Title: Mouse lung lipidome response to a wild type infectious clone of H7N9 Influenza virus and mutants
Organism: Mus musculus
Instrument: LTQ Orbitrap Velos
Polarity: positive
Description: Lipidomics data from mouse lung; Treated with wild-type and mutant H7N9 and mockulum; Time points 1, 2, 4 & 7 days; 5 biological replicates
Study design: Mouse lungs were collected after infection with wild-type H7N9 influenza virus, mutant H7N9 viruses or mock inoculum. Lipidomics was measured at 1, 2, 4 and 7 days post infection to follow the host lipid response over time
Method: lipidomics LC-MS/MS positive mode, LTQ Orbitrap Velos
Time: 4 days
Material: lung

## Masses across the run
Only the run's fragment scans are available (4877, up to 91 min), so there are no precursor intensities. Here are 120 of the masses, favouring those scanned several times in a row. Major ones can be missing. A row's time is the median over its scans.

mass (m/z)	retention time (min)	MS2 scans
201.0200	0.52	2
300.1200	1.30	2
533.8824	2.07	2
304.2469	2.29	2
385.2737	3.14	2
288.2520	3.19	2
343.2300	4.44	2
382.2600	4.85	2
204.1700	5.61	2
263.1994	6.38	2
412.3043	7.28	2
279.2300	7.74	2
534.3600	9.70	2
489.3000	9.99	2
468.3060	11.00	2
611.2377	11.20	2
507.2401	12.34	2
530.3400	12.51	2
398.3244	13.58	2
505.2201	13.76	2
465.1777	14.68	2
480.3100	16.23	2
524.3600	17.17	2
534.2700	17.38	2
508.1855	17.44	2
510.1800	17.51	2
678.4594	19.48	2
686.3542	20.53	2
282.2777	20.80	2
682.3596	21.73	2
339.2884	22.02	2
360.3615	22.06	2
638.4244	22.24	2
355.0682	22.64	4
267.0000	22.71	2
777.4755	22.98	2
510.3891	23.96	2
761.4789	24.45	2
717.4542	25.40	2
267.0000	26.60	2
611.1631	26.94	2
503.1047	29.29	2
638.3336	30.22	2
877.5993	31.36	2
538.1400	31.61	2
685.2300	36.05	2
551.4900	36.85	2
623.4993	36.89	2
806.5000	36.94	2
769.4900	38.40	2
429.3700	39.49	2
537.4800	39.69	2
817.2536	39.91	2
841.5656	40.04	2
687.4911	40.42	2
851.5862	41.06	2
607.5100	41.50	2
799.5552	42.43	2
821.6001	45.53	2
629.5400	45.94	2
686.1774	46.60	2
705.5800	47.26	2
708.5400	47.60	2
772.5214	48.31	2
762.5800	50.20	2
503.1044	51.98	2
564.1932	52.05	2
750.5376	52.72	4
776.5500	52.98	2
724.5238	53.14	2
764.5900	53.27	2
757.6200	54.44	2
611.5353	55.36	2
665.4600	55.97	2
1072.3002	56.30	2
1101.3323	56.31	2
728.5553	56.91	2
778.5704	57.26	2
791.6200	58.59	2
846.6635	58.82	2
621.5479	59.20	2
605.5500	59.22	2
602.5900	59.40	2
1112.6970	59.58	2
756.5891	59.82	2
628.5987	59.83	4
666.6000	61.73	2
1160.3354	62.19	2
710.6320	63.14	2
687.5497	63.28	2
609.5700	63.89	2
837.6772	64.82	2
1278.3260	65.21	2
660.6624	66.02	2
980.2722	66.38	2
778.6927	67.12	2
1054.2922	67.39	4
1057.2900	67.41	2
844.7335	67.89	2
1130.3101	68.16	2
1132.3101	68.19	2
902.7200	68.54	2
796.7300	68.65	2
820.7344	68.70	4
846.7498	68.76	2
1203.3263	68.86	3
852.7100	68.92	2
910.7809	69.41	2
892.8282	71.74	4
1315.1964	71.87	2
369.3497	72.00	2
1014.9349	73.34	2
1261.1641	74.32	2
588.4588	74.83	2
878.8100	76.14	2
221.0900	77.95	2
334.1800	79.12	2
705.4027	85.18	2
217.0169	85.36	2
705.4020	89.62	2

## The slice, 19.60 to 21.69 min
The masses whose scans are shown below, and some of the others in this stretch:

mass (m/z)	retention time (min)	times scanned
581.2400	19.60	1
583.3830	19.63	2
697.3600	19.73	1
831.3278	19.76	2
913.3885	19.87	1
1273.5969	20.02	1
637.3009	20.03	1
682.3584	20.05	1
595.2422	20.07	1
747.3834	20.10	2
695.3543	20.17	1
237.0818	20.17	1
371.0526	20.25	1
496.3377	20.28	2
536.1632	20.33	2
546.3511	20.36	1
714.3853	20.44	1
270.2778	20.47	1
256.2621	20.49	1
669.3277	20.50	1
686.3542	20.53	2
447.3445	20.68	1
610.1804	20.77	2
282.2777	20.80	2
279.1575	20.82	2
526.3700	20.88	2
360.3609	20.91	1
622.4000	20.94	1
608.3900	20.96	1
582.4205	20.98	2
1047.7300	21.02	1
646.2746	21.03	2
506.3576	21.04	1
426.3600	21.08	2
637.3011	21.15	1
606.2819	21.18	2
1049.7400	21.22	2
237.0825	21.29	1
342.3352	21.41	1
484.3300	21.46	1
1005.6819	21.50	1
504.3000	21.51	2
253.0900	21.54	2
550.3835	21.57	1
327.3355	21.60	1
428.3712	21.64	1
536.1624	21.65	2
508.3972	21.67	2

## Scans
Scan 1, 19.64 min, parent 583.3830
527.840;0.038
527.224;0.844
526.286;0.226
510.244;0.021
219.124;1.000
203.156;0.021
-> Best ion formula, uncertain: C33H51N4O5+. Another ion of the same compound would help confirm this. Much of the strong signal is not assigned to this ion.

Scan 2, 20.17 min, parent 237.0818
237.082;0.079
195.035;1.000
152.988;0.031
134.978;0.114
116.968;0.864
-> Reads as inorganic or metal-containing ion.

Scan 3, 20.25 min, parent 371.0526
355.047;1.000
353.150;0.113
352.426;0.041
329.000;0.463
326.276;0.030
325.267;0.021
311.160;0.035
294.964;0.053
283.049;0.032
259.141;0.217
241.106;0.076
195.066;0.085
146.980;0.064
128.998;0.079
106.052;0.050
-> Reads as metal adduct ion. A better scan would help confirm this.

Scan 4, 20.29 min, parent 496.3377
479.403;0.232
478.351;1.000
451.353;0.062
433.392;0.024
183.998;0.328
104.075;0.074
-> Best ion formula, uncertain: C24H51NO7P+. A better scan would help confirm this. Much of the strong signal is not assigned to this ion.

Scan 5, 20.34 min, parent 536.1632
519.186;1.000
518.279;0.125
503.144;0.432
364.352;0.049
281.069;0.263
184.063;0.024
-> Reads as siloxane background ion. A better scan would help confirm this.

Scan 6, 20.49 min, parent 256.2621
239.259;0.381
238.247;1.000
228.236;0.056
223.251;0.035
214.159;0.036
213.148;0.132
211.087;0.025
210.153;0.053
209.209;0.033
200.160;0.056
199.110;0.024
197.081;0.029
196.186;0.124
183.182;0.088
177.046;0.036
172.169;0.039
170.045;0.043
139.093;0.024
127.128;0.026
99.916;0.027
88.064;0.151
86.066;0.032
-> Best ion formula, uncertain: C16H34NO+. Much of the strong signal is not assigned to this ion.

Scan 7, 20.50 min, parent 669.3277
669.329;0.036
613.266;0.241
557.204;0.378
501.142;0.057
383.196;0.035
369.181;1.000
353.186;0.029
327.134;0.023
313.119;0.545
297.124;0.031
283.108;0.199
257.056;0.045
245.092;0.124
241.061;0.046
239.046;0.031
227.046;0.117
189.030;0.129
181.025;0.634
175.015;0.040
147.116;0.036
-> Neutral losses: C4H8 to 613.266. Ranked ion formulas (unconfirmed): C41H46N2NaO5+ 0.12.

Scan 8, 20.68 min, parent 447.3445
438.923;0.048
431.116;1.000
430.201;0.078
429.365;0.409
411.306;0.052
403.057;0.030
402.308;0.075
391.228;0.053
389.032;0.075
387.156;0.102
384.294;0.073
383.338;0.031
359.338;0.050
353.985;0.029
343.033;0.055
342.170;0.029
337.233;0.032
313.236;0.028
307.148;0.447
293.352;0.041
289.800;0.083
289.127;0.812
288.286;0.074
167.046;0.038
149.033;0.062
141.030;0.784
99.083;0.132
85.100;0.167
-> Best ion formula, uncertain: C28H47O4+. Much of the strong signal is not assigned to this ion.

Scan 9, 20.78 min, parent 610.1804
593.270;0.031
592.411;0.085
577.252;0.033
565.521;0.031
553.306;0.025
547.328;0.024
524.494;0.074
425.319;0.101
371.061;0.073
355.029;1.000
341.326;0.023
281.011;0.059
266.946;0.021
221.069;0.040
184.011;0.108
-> Reads as siloxane background ion. A better scan would help confirm this.

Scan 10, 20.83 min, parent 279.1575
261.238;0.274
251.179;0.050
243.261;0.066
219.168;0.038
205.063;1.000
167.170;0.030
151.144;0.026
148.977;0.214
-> The ion is C16H23O4+. A better scan would help confirm this. Much of the strong signal is not assigned to this ion.

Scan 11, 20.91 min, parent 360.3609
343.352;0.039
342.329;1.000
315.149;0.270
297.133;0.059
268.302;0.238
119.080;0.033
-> The ion is C25H46N+. A better scan would help confirm this.

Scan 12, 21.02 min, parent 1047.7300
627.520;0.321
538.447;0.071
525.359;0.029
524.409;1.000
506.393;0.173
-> The ion is C52H109N2O14P2+. A better scan would help confirm this. Much of the strong signal is not assigned to this ion.

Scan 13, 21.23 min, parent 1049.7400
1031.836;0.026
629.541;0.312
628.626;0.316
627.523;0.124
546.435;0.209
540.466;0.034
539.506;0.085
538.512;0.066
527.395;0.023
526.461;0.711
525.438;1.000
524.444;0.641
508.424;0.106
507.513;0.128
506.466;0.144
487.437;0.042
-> Best ion formula, uncertain: C52H109N2O14P2+. The selected precursor is its M+2 isotope peak.

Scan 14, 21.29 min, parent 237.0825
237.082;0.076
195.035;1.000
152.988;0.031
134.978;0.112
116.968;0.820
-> Reads as inorganic or metal-containing ion.

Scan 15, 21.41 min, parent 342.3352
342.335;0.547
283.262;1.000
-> The ion is C21H44NO2+. A better scan would help confirm this.
Peak formulas, by exact mass: 342.335 = C21H44NO2+ precursor; 283.262 = C18H35O2+
Structure candidates for C21H44NO2 [M]+, most likely first: hexadecanoylcholine, CCCCCCCCCCCCCCCC(=O)OCC[N+](C)(C)C, p=11%; none of these, p=89%

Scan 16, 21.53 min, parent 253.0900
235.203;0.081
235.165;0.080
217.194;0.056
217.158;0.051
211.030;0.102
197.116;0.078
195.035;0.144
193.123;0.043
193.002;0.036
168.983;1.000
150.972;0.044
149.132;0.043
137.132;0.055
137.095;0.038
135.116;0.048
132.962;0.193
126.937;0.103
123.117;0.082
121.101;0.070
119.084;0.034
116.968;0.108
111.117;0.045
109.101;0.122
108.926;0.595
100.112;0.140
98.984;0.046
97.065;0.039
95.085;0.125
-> Low-mass fragments fit 123.117 C9H15+, 121.101 C9H13+, 109.101 C8H13+, 95.085 C7H11+.

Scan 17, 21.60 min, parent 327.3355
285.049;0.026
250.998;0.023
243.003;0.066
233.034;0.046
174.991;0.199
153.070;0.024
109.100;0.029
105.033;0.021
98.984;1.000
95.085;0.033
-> Best ion formula, uncertain: C20H43N2O+. This spectrum alone may not be enough to confirm it.

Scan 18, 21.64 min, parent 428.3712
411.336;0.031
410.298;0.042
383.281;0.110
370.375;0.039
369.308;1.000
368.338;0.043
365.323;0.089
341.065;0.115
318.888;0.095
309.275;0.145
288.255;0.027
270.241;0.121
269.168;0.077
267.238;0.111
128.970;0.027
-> Best ion formula, uncertain: C25H50NO4+. Much of the strong signal is not assigned to this ion.

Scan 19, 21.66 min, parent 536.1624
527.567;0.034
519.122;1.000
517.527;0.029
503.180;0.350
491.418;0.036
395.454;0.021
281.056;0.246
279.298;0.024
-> Reads as siloxane background ion. A better scan would help confirm this.

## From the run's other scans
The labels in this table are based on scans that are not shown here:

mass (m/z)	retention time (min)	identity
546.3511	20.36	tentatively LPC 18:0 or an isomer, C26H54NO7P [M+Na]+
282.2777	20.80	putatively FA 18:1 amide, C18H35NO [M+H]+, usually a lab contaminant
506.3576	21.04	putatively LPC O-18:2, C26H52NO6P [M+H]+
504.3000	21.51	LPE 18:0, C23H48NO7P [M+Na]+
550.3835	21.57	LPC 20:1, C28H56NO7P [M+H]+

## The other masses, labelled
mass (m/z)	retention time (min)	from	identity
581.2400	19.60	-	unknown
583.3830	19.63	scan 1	tentatively C33H51N4O5+ (the spectrum may be mixed)
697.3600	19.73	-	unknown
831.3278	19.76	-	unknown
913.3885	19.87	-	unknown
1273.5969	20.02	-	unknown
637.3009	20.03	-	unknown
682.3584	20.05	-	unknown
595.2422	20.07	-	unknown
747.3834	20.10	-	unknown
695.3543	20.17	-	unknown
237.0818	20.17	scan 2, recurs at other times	probably an inorganic or metal-containing ion (perhaps background, or a peak's tail)
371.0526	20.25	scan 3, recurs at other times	probably a metal adduct ion (perhaps background, or a peak's tail)
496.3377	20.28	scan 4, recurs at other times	tentatively C24H51NO7P+ (the spectrum may be mixed) (perhaps background, or a peak's tail)
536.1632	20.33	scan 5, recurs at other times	probably a siloxane background ion (perhaps background, or a peak's tail)
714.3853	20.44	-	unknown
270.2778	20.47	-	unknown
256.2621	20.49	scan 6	tentatively C16H34NO+ (the spectrum may be mixed)
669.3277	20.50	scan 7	unknown
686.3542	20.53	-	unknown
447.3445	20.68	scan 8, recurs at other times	tentatively C28H47O4+ (the spectrum may be mixed) (perhaps background, or a peak's tail)
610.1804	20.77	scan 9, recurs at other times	probably a siloxane background ion (perhaps background, or a peak's tail)
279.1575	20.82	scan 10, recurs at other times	probably C16H23O4+ (the spectrum may be mixed) (perhaps background, or a peak's tail)
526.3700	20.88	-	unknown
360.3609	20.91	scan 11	probably C25H46N+
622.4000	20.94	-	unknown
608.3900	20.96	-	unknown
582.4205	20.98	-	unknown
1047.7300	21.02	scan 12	probably C52H109N2O14P2+ (the spectrum may be mixed)
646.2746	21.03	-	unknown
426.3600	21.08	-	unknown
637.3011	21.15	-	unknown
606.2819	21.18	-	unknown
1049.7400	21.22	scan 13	perhaps an isotope peak of C52H109N2O14P2+
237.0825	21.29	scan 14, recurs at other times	probably an inorganic or metal-containing ion (perhaps background, or a peak's tail)
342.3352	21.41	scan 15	probably C21H44NO2+
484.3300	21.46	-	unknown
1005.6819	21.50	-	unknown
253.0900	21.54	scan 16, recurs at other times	unknown (perhaps background, or a peak's tail)
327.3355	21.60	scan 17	tentatively C20H43N2O+
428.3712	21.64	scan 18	tentatively C25H50NO4+ (the spectrum may be mixed)
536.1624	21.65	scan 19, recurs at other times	probably a siloxane background ion (perhaps background, or a peak's tail)
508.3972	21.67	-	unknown